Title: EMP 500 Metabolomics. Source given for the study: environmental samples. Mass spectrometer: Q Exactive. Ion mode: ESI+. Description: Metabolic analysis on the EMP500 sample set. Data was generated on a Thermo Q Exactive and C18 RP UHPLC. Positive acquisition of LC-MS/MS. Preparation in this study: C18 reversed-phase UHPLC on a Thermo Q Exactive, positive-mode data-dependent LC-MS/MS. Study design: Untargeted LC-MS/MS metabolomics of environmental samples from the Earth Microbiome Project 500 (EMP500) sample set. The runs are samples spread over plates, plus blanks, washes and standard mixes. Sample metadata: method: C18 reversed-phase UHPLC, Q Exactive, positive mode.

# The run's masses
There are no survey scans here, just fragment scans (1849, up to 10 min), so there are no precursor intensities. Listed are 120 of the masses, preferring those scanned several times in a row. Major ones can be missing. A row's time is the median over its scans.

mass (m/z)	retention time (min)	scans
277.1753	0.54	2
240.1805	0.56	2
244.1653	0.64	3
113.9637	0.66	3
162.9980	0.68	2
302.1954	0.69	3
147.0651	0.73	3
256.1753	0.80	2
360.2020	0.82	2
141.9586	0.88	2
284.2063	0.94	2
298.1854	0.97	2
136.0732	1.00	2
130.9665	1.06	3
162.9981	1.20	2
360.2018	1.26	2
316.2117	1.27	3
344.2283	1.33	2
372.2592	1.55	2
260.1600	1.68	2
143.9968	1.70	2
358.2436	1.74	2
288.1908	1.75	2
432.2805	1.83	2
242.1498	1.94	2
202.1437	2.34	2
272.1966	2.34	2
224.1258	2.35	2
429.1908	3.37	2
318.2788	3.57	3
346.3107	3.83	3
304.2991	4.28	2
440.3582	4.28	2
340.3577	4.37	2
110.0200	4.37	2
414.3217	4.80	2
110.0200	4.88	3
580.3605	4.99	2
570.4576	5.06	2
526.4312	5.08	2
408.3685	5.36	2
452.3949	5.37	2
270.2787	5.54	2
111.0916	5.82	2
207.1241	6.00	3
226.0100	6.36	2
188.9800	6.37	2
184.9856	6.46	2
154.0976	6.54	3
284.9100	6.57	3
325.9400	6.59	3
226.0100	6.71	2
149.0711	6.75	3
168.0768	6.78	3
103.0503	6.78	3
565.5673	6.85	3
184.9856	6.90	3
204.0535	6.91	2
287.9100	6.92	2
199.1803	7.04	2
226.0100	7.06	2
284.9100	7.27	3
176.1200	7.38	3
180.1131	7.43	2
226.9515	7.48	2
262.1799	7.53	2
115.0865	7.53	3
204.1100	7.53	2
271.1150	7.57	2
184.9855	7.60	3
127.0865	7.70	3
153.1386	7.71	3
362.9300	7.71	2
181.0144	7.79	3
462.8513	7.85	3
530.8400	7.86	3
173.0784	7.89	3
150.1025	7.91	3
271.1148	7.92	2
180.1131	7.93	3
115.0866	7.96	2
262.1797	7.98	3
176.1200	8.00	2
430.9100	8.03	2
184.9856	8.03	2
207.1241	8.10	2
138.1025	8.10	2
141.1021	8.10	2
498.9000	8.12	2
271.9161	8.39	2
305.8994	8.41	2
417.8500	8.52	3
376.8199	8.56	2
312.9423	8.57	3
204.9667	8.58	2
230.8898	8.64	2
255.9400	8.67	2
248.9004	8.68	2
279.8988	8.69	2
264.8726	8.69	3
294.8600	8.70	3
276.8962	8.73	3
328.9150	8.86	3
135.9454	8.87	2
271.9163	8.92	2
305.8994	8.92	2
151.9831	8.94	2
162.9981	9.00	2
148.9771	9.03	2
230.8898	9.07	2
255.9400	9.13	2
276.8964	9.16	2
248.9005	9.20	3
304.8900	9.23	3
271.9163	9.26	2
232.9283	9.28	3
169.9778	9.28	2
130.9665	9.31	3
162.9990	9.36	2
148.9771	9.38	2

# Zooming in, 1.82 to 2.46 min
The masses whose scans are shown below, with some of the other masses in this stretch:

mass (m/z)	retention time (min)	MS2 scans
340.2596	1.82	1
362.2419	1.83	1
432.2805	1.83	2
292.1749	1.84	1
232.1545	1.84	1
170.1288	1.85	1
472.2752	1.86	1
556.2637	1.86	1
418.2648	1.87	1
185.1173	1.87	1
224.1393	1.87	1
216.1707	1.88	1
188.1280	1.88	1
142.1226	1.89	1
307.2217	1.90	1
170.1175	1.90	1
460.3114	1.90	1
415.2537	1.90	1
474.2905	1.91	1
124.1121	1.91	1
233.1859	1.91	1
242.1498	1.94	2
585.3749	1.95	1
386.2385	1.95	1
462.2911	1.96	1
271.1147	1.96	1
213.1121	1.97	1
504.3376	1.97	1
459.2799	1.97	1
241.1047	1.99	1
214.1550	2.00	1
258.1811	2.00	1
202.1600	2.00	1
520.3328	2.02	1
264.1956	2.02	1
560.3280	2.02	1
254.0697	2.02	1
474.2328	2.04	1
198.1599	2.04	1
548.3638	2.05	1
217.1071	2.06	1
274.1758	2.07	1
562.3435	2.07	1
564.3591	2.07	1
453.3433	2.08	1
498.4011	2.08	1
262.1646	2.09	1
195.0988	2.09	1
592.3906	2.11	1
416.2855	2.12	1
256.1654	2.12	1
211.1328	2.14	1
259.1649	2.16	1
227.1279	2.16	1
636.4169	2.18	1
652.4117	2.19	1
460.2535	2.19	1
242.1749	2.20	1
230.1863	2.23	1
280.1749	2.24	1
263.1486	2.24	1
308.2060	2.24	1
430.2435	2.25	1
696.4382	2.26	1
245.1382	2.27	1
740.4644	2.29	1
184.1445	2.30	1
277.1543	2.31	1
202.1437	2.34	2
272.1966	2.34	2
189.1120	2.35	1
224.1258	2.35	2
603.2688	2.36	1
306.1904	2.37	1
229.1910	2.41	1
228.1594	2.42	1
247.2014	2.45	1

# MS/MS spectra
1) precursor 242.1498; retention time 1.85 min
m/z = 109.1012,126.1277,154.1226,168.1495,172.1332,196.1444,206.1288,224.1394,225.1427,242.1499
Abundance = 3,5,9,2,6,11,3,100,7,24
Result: Ion C11H20N3O3+, likely [M+H]+ of C11H19N3O3; structure open. (p = 0.98). Likely class: Carboxylic acids and derivatives.
Peaks: 242.1499 precursor; 224.1394 C11H18N3O2+ (loss of H2O); 196.1444 C10H18N3O+ (loss of CH2O2); 172.1332 C9H18NO2+ (loss of C2H2N2O); 154.1226 C9H16NO+ (loss of C2H4N2O2); 126.1277 C8H16N+

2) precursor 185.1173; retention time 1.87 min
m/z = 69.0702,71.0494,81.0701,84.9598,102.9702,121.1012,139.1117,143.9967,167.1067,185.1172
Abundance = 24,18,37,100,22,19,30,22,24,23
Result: Ion C10H17O3+, likely [M+H]+ of C10H16O3; structure open. A better scan would help confirm this. (p = 0.81).
Candidates for C10H16O3 [M+H]+, with the chance of each: 0.07 CC(=O)CCCCC1CCC(=O)O1 (in silico); 0.07 3-isopropenyl-6-oxoheptanoic acid, C=C(C)C(CCC(C)=O)CC(=O)O; 0.86 something else
Peaks: 185.1172 precursor; 167.1067 C10H15O2+ (loss of H2O); 139.1117 C9H15O+ (loss of CH2O2); 121.1012 C9H13+ (loss of CH2O2 + H2O); 81.0701 C6H9+; 71.0494 C4H7O+; 69.0702 C5H9+

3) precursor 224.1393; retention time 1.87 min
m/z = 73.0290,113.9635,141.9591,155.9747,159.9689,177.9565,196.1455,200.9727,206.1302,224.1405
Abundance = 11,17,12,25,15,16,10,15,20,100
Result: Ion formula C11H18N3O2+; adduct and structure open. This ion alone may not settle the call.

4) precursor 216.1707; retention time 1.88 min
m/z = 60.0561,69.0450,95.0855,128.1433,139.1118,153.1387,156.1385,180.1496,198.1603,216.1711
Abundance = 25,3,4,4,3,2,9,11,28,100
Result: Ion C10H22N3O2+, likely [M+H]+ of C10H21N3O2; structure open. (p = 0.82).
Peaks: 216.1711 precursor; 198.1603 C10H20N3O+ (loss of H2O); 180.1496 C10H18N3+ (loss of 2 H2O); 156.1385 C9H18NO+ (loss of CH4N2O); 153.1387 C9H17N2+ (loss of CH5NO2); 139.1118 C9H15O+ (loss of CH7N3O); 128.1433 C8H18N+ (loss of C2H4N2O2); 95.0855 C7H11+; 69.0450 C3H5N2+

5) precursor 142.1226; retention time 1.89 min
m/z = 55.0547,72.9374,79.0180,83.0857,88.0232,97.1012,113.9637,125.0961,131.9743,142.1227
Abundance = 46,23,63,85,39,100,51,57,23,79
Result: Ion formula C8H16NO+; adduct and structure open. (p = 0.99).
Peaks: 142.1227 precursor; 125.0961 C8H13O+ (loss of NH3); 97.1012 C7H13+ (loss of CH3NO); 83.0857 C6H11+ (loss of C2H5NO); 55.0547 C4H7+ (loss of C4H9NO)

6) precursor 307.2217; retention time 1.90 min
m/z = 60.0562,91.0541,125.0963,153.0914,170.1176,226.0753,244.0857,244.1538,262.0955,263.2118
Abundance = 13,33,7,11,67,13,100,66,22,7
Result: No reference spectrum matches. Formula: undetermined. Low-mass fragments fit 91.0541 C7H7+.

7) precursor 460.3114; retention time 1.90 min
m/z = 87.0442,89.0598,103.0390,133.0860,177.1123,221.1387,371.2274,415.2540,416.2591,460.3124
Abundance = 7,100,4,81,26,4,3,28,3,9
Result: [M+NH4]+ of C20H42O10; best candidate, uncertain: PEG-10EO, CCOCCOCCOCCOCCOCCOCCOCCOCCOCCO. (p = 0.55). Likely class: Organooxygen compounds.
Candidates for C20H42O10 [M+NH4]+, with the chance of each: 0.55 PEG-10EO, CCOCCOCCOCCOCCOCCOCCOCCOCCOCCO; 0.45 something else
Peaks: 460.3124 precursor; 415.2540 C18H39O10+ (loss of C2H7N); 221.1387 C10H21O5+; 177.1123 C8H17O4+; 133.0860 C6H13O3+; 89.0598 C4H9O2+; 87.0442 C4H7O2+

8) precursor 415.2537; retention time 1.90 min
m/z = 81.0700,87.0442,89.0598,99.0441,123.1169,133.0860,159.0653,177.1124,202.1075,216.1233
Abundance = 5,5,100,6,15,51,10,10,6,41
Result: Likely Nonaethylene glycol, OCCOCCOCCOCCOCCOCCOCCOCCOCCO (C18H38O10, [M+H]+). (p = 0.86). Likely class: Organooxygen compounds.
Candidates for C18H38O10 [M+H]+, with the chance of each: 0.86 Nonaethylene glycol, OCCOCCOCCOCCOCCOCCOCCOCCOCCO; 0.14 something else
Peaks: 177.1124 C8H17O4+ from *CCOCCOCCOCCO; 159.0653 C7H11O4+; 133.0860 C6H13O3+ from *CCOCCOCCO; 123.1169 C9H15+; 99.0441 C5H7O2+; 89.0598 C4H9O2+ from *CCOCCO; 87.0442 C4H7O2+; 81.0700 C6H9+

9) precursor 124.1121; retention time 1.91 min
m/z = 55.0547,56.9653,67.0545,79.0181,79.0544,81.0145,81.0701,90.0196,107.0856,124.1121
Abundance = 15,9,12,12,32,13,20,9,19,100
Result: Ion formula C8H14N+; adduct and structure open. (p = 0.95).
Peaks: 124.1121 precursor; 107.0856 C8H11+ (loss of NH3); 81.0701 C6H9+ (loss of C2H5N); 79.0544 C6H7+ (loss of C2H7N); 67.0545 C5H7+ (loss of C3H7N); 55.0547 C4H7+ (loss of C4H7N)

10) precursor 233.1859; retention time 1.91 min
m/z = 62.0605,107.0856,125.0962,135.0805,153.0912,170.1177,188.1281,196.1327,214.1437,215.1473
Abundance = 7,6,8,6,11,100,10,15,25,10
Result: Ion C11H25N2O3+, likely [M+NH4]+ of C11H21NO3; structure open. (p = 0.72).
Peaks: 188.1281 C9H18NO3+ (loss of C2H7N); 170.1177 C9H16NO2+; 125.0962 C8H13O+; 107.0856 C8H11+; 62.0605 C2H8NO+

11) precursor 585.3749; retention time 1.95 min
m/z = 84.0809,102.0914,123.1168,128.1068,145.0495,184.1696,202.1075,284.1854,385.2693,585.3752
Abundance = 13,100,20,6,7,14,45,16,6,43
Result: Ion formula probably C30H53N2O9+. (p = 0.69).
Candidates for C30H52N2O9 [M+H]+, with the chance of each: 0.10 CC1(C)CC(OC(=O)CCC(=O)OC2CC(C)(C)N(CCOC(=O)CCC(=O)O)C(C)(C)C2)CC(C)(C)N1CCO (in silico); 0.90 something else
Peaks: 585.3752 precursor; 385.2693 C20H37N2O5+; 284.1854 C15H26NO4+; 202.1075 C9H16NO4+; 184.1696 C11H22NO+; 145.0495 C6H9O4+; 128.1068 C7H14NO+; 123.1168 C9H15+; 102.0914 C5H12NO+; 84.0809 C5H10N+

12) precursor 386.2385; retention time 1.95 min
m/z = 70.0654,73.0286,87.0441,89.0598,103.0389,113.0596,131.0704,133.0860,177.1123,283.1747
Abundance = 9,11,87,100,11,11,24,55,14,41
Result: Ion C16H36NO9+, likely [M+NH4]+ of C16H32O9; structure open. (p = 0.92).
Candidates for C16H32O9 [M+NH4]+, with the chance of each: 0.13 COC(=O)CCOCCOCCOCCOCCOCCOCCO; 0.87 something else
Peaks: 283.1747 C12H27O7+; 177.1123 C8H17O4+; 133.0860 C6H13O3+; 131.0704 C6H11O3+; 113.0596 C6H9O2+; 103.0389 C4H7O3+; 89.0598 C4H9O2+; 87.0441 C4H7O2+; 73.0286 C3H5O2+

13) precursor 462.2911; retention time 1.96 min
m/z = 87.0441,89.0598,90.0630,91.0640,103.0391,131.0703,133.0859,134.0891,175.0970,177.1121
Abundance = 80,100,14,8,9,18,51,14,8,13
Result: Ion C19H44NO11+, likely [M+NH4]+ of C19H40O11; structure open. (p = 0.90).
Candidates for C19H40O11 [M+NH4]+, with the chance of each: 0.41 COC(O)COCCOCCOCCOCCOCCOCCOCCOCCO; 0.14 OCCOCCOCCOCCOCCOCCOCCOCCOCCOCO; 0.45 something else
Peaks: 177.1121 C8H17O4+; 175.0970 C8H15O4+; 133.0859 C6H13O3+; 131.0703 C6H11O3+; 103.0391 C4H7O3+; 89.0598 C4H9O2+; 87.0441 C4H7O2+

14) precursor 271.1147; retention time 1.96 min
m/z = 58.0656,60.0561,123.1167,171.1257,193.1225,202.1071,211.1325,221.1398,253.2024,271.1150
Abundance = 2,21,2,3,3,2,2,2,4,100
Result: Tentatively the lipid MG 8:1;O2 (C11H20O6, [M+Na]+). This ion alone may not settle the call. (p = 0.71).
Peaks: 271.1150 precursor; 123.1167 C9H15+

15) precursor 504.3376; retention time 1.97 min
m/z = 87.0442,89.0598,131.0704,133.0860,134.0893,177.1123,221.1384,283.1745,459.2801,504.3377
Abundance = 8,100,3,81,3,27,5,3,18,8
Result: [M+NH4]+ of C22H46O11; best candidate, uncertain: CCOCCOCCOCCOCCOCCOCCOCCOCCOCCOCCO. (p = 0.64). Likely class: Organooxygen compounds.
Candidates for C22H46O11 [M+NH4]+, with the chance of each: 0.64 CCOCCOCCOCCOCCOCCOCCOCCOCCOCCOCCO; 0.03 OCCOCCOCCOCCOCCCCOCCOCCOCCOCCOCCO; 0.33 something else
Peaks: 504.3377 precursor; 459.2801 C20H43O11+ (loss of C2H7N); 221.1384 C10H21O5+; 177.1123 C8H17O4+; 133.0860 C6H13O3+; 89.0598 C4H9O2+; 87.0442 C4H7O2+

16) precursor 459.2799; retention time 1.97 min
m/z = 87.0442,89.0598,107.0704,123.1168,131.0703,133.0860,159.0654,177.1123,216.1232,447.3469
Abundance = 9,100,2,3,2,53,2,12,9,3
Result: [M+H]+ of C20H42O11; best candidate, uncertain: decaethylene glycol, OCCOCCOCCOCCOCCOCCOCCOCCOCCOCCO. (p = 0.66). Likely class: Organooxygen compounds.
Candidates for C20H42O11 [M+H]+, with the chance of each: 0.66 decaethylene glycol, OCCOCCOCCOCCOCCOCCOCCOCCOCCOCCO; 0.34 something else
Peaks: 177.1123 C8H17O4+; 133.0860 C6H13O3+; 89.0598 C4H9O2+; 87.0442 C4H7O2+

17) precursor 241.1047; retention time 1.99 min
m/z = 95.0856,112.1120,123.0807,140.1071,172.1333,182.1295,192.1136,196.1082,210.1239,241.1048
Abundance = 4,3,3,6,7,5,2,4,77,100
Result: Ion formula C10H18NaO5+; adduct and structure open. This ion alone may not settle the call.

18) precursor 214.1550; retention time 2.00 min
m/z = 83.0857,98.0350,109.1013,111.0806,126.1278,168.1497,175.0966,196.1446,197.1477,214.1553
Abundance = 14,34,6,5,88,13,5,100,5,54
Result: Ion C10H20N3O2+, likely [M+H]+ of C10H19N3O2; structure open. (p = 0.96). Likely class: Carboxylic acids and derivatives.
Peaks: 214.1553 precursor; 196.1446 C10H18N3O+ (loss of H2O); 168.1497 C9H18N3+ (loss of CH2O2); 126.1278 C8H16N+ (loss of C2H4N2O2); 111.0806 C7H11O+; 109.1013 C8H13+; 98.0350 C3H4N3O+; 83.0857 C6H11+

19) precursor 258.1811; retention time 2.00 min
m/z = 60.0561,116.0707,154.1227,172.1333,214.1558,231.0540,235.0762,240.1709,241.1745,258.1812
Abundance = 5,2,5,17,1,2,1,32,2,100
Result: Ion formula probably C12H24N3O3+. (p = 0.86).
Peaks: 258.1812 precursor; 240.1709 C12H22N3O2+ (loss of H2O); 214.1558 C10H20N3O2+ (loss of C2H4O); 172.1333 C9H18NO2+ (loss of C3H6N2O); 154.1227 C9H16NO+; 116.0707 C5H10NO2+

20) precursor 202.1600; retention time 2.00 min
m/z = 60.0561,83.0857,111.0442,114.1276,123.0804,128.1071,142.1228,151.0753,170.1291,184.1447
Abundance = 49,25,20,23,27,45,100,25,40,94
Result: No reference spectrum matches. Formula: undetermined. Low-mass fragments fit 83.0857 C6H11+.

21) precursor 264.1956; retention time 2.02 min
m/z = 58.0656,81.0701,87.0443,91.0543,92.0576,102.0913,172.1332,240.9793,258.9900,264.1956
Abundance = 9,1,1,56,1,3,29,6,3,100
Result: Ion C16H26NO2+, likely [M]+ of C16H26NO2; structure open. (p = 0.83).
Candidates for C16H26NO2 [M]+, with the chance of each: 0.09 C[N+](C)(CCCCCCC(=O)O)Cc1ccccc1 (in silico); 0.06 CCCCOC(=O)CC[N+](C)(C)Cc1ccccc1 (in silico); 0.85 something else
Peaks: 264.1956 precursor; 172.1332 C9H18NO2+ (loss of C7H8); 102.0913 C5H12NO+; 91.0543 C7H7+; 58.0656 C3H8N+

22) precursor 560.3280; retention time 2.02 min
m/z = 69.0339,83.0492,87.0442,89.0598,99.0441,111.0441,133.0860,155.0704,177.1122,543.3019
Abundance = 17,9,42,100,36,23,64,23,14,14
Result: Ion C24H50NO13+, likely [M+NH4]+ of C24H46O13; structure open. (p = 0.98).
Peaks: 543.3019 C24H47O13+ (loss of NH3); 177.1122 C8H17O4+; 155.0704 C8H11O3+; 133.0860 C6H13O3+; 111.0441 C6H7O2+; 99.0441 C5H7O2+; 89.0598 C4H9O2+; 87.0442 C4H7O2+; 83.0492 C5H7O+; 69.0339 C4H5O+

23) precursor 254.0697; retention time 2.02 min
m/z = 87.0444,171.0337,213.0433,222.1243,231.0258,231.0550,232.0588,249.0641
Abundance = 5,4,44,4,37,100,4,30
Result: Likely metal adduct ion. (p = 0.73)

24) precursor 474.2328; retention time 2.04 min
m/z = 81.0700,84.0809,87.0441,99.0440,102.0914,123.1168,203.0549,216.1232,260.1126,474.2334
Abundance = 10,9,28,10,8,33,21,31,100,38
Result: Ion formula probably C22H36NO10+. (p = 0.70).
Peaks: 474.2334 precursor; 260.1126 C11H18NO6+; 216.1232 C10H18NO4+; 203.0549 C8H11O6+; 123.1168 C9H15+; 102.0914 C5H12NO+; 99.0440 C5H7O2+; 87.0441 C4H7O2+; 84.0809 C5H10N+; 81.0700 C6H9+

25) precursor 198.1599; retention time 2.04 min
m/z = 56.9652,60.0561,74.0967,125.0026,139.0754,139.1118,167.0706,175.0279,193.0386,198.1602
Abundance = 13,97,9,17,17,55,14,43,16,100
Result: Ion formula probably C10H20N3O+. The call may need more than this one scan. (p = 0.69).
Peaks: 198.1602 precursor; 139.1118 C9H15O+ (loss of CH5N3); 74.0967 C4H12N+

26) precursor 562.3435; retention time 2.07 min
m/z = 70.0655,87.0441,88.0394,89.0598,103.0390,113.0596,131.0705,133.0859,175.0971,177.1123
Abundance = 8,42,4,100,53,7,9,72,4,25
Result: Ion C24H52NO13+, likely [M+NH4]+ of C24H48O13; structure open. (p = 0.98). Likely class: Carboxylic acids and derivatives.
Candidates for C24H48O13 [M+NH4]+, with the chance of each: 0.19 CCOC(=O)COCCOCCOCCOCCOCCOCCOCCOCCOCCOCCO (in silico); 0.03 COC(=O)CCOCCOCCOCCOCCOCCOCCOCCOCCOCCOCCO; 0.78 something else
Peaks: 177.1123 C8H17O4+; 175.0971 C8H15O4+; 133.0859 C6H13O3+; 131.0705 C6H11O3+; 113.0596 C6H9O2+; 103.0390 C4H7O3+; 89.0598 C4H9O2+; 87.0441 C4H7O2+

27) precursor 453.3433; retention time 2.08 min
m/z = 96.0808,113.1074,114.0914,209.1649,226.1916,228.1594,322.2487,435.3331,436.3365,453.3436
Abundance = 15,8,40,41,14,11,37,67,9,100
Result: Ion formula C24H45N4O4+; adduct and structure open. (p = 0.99). Likely class: Lactams.
Peaks: 453.3436 precursor; 435.3331 C24H43N4O3+ (loss of H2O); 322.2487 C18H32N3O2+; 228.1594 C12H22NO3+; 226.1916 C12H24N3O+; 209.1649 C12H21N2O+; 114.0914 C6H12NO+; 113.1074 C6H13N2+; 96.0808 C6H10N+

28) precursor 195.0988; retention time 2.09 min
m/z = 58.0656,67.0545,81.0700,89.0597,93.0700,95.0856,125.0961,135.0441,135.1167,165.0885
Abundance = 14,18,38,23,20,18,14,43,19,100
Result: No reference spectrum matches. Formula: undetermined. Neutral losses: CH2O to 165.0885. Low-mass fragments fit 125.0961 C8H13O+, 95.0856 C7H11+, 89.0597 C4H9O2+, 81.0700 C6H9+, 67.0545 C5H7+, 58.0656 C3H8N+.

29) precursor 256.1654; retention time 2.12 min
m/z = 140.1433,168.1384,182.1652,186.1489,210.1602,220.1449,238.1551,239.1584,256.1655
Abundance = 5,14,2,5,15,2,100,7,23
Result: Ion formula C12H22N3O3+; adduct and structure open. (p = 1.00). Likely class: Carboxylic acids and derivatives.
Peaks: 256.1655 precursor; 238.1551 C12H20N3O2+ (loss of H2O); 210.1602 C11H20N3O+ (loss of CH2O2); 186.1489 C10H20NO2+ (loss of C2H2N2O); 168.1384 C10H18NO+ (loss of C2H4N2O2); 140.1433 C9H18N+

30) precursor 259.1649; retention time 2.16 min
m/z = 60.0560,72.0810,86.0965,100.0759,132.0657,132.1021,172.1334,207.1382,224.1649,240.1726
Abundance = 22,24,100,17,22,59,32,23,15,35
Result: Ion formula probably C12H23N2O4+. (p = 0.60). Likely class: Carboxylic acids and derivatives.
Peaks: 172.1334 C9H18NO2+ (loss of C3H5NO2); 132.1021 C6H14NO2+; 132.0657 C5H10NO3+; 100.0759 C5H10NO+; 86.0965 C5H12N+; 72.0810 C4H10N+

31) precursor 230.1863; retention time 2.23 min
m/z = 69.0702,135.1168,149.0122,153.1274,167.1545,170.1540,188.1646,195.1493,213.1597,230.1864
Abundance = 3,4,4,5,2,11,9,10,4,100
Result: Likely 10-(diaminomethylideneamino)decanoic acid, NC(N)=NCCCCCCCCCC(=O)O (C11H23N3O2, [M+H]+). (p = 0.72).
Candidates for C11H23N3O2 [M+H]+, with the chance of each: 0.72 10-(diaminomethylideneamino)decanoic acid, NC(N)=NCCCCCCCCCC(=O)O; 0.28 something else
Peaks: 230.1864 precursor; 213.1597 C11H21N2O2+ (loss of NH3); 195.1493 C11H19N2O+ (loss of H2O + NH3); 188.1646 C10H22NO2+ (loss of CH2N2); 170.1540 C10H20NO+ (loss of CH4N2O); 167.1545 C10H19N2+ (loss of CH5NO2); 153.1274 C10H17O+ (loss of CH7N3O); 135.1168 C10H15+; 69.0702 C5H9+

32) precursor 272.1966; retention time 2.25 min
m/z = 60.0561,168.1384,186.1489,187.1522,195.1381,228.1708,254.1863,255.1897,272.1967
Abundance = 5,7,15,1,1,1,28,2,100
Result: Ion C13H26N3O3+; neutral C13H25N3O3, RDBE 3; structure open.
Peaks: 272.1967 precursor; 254.1863 C13H24N3O2+ (loss of H2O); 228.1708 C11H22N3O2+ (loss of C2H4O); 186.1489 C10H20NO2+ (loss of C3H6N2O); 168.1384 C10H18NO+

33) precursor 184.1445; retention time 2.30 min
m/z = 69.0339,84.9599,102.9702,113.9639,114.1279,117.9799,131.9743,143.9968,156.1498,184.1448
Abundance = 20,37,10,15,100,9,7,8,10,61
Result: Ion formula probably C9H18N3O+. (p = 0.53).
Candidates for C9H17N3O [M+H]+, with the chance of each: 0.12 CCCCCC1C(=O)N=C(N)N1C (in silico); 0.88 something else
Peaks: 184.1448 precursor; 156.1498 C8H18N3+ (loss of CO); 114.1279 C7H16N+ (loss of C2H2N2O); 69.0339 C4H5O+

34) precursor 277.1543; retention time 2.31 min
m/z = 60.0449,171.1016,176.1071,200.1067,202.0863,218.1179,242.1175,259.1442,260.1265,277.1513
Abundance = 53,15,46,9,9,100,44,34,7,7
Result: Ion formula C15H21N2O3+; adduct and structure open. (p = 0.99).
Peaks: 259.1442 C15H19N2O2+ (loss of H2O); 242.1175 C15H16NO2+ (loss of H2O + NH3); 218.1179 C13H16NO2+ (loss of C2H5NO); 202.0863 C12H12NO2+ (loss of C3H9NO); 200.1067 C13H14NO+ (loss of C2H7NO2); 176.1071 C11H14NO+; 171.1016 C9H15O3+; 60.0449 C2H6NO+

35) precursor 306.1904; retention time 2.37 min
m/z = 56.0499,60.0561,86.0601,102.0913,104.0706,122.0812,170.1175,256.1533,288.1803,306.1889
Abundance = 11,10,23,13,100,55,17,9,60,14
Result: Ion C14H28NO6+, likely [M+H]+ of C14H27NO6; structure open. (p = 0.92).
Candidates for C14H27NO6 [M+H]+, with the chance of each: 0.13 10-[bis(2-hydroxyethyl)amino]oxy-10-oxodecanoic acid, O=C(O)CCCCCCCCC(=O)ON(CCO)CCO; 0.10 O=C(O)CCCCCCCCC(=O)NC(CO)(CO)CO (in silico); 0.77 something else
Peaks: 306.1889 precursor; 288.1803 C14H26NO5+ (loss of H2O); 256.1533 C13H22NO4+; 170.1175 C9H16NO2+; 122.0812 C4H12NO3+; 104.0706 C4H10NO2+; 102.0913 C5H12NO+; 86.0601 C4H8NO+; 56.0499 C3H6N+

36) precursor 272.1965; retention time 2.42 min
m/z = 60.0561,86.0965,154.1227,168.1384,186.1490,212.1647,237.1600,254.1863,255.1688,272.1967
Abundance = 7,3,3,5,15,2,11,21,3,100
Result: C13H26N3O3+ fits the precursor's mass; [M+H]+ of C13H25N3O3. Structure not assigned.
Peaks: 272.1967 precursor; 254.1863 C13H24N3O2+ (loss of H2O); 237.1600 C13H21N2O2+ (loss of H2O + NH3); 212.1647 C12H22NO2+ (loss of CH4N2O); 186.1490 C10H20NO2+ (loss of C3H6N2O); 168.1384 C10H18NO+; 154.1227 C9H16NO+; 86.0965 C5H12N+

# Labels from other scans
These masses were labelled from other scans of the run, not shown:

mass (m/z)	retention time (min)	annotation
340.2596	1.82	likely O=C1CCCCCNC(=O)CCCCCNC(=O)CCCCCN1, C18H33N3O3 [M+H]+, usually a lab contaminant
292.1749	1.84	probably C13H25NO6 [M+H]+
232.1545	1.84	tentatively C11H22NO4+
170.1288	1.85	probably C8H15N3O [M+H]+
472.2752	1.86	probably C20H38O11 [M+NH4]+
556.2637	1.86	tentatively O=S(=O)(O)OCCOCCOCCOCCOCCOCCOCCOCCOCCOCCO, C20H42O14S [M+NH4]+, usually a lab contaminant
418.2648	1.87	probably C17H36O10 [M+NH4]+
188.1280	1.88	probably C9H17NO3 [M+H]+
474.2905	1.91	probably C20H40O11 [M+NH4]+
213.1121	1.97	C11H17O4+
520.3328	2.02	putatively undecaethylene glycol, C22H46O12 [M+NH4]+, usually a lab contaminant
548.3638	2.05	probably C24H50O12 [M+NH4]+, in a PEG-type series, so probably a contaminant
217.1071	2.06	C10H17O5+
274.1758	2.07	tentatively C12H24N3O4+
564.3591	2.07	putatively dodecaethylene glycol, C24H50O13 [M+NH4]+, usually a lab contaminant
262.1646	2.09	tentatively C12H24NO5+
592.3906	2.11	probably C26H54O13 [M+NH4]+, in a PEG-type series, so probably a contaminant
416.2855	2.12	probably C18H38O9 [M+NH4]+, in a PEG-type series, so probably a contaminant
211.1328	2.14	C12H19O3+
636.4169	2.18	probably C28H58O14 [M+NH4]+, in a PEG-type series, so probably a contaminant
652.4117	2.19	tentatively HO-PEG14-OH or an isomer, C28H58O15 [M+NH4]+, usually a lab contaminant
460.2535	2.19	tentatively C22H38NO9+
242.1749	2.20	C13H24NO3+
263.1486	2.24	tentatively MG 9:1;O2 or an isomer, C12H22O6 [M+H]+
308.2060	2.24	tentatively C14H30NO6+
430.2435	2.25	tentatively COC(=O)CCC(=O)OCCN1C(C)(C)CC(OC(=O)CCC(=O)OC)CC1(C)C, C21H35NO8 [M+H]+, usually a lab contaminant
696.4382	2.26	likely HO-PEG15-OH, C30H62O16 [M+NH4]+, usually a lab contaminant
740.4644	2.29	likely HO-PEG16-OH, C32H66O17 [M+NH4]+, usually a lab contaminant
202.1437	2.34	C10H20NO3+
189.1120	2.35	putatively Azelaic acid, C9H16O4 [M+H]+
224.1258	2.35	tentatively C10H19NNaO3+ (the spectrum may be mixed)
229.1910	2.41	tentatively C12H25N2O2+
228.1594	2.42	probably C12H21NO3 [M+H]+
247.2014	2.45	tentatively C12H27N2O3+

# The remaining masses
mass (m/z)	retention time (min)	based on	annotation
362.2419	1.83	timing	probably [M+Na]+ of the molecule that gives 340.2596 (likely O=C1CCCCCNC(=O)CCCCCNC(=O)CCCCCN1), usually a lab contaminant
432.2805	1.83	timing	probably [M+NH4]+ of the molecule that gives 415.2537 (likely Nonaethylene glycol), usually a lab contaminant
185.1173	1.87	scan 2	probably C10H16O3 [M+H]+
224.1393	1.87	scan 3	probably C11H18N3O2+
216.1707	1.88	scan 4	probably C10H21N3O2 [M+H]+
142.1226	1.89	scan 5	C8H16NO+
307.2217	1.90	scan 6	unlabelled
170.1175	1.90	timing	probably [M+H-H2O]+ of the molecule that gives 188.1280 (C9H17NO3)
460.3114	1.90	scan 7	tentatively PEG-10EO, C20H42O10 [M+NH4]+, usually a lab contaminant
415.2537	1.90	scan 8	likely Nonaethylene glycol, C18H38O10 [M+H]+, usually a lab contaminant
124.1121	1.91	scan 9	C8H14N+
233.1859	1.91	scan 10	probably C11H21NO3 [M+NH4]+
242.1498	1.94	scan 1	probably C11H19N3O3 [M+H]+
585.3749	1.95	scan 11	tentatively C30H53N2O9+
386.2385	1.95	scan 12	probably C16H32O9 [M+NH4]+
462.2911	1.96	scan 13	probably C19H40O11 [M+NH4]+
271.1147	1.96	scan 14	tentatively MG 8:1;O2, C11H20O6 [M+Na]+
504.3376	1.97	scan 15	tentatively CCOCCOCCOCCOCCOCCOCCOCCOCCOCCOCCO, C22H46O11 [M+NH4]+, usually a lab contaminant
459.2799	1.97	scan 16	tentatively decaethylene glycol, C20H42O11 [M+H]+, usually a lab contaminant
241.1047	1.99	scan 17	probably C10H18NaO5+
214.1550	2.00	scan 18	probably C10H19N3O2 [M+H]+
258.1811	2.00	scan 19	tentatively C12H24N3O3+
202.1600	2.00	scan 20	unlabelled
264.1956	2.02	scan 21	probably C16H26NO2 [M]+
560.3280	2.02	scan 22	probably C24H46O13 [M+NH4]+
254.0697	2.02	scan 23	probably a metal adduct ion
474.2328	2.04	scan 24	tentatively C22H36NO10+
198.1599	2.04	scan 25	tentatively C10H20N3O+
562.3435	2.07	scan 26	probably C24H48O13 [M+NH4]+
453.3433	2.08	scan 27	C24H45N4O4+
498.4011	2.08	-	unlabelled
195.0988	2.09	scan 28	unlabelled
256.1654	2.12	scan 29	C12H22N3O3+
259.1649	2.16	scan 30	tentatively C12H23N2O4+
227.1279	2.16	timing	probably [M+H-2H2O]+ of the molecule that gives 263.1486 (tentatively MG 9:1;O2 or an isomer)
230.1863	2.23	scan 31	likely 10-(diaminomethylideneamino)decanoic acid, C11H23N3O2 [M+H]+
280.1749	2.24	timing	probably [M+NH4]+ of the molecule that gives 263.1486 (tentatively MG 9:1;O2 or an isomer)
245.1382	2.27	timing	probably [M+H-H2O]+ of the molecule that gives 263.1486 (tentatively MG 9:1;O2 or an isomer)
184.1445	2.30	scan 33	tentatively C9H18N3O+
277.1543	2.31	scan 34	C15H21N2O3+
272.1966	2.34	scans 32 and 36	probably C13H25N3O3 [M+H]+
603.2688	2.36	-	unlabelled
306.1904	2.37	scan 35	probably C14H27NO6 [M+H]+

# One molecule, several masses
- At 1.82 min, 2 masses probably come from one molecule, likely O=C1CCCCCNC(=O)CCCCCNC(=O)CCCCCN1 (C18H33N3O3), usually a lab contaminant: 340.2596 [M+H]+ and 362.2419 [M+Na]+.
- At 1.88 min, 2 masses probably come from one molecule, C9H17NO3: 188.1280 [M+H]+ and 170.1175 [M+H-H2O]+.
- At 1.90 min, 2 masses probably come from one molecule, likely Nonaethylene glycol (C18H38O10), usually a lab contaminant: 415.2537 [M+H]+ and 432.2805 [M+NH4]+.
- At 2.24 min, 4 masses probably come from one molecule, tentatively MG 9:1;O2 or an isomer (C12H22O6): 263.1486 [M+H]+, 280.1749 [M+NH4]+, 245.1382 [M+H-H2O]+ and 227.1279 [M+H-2H2O]+.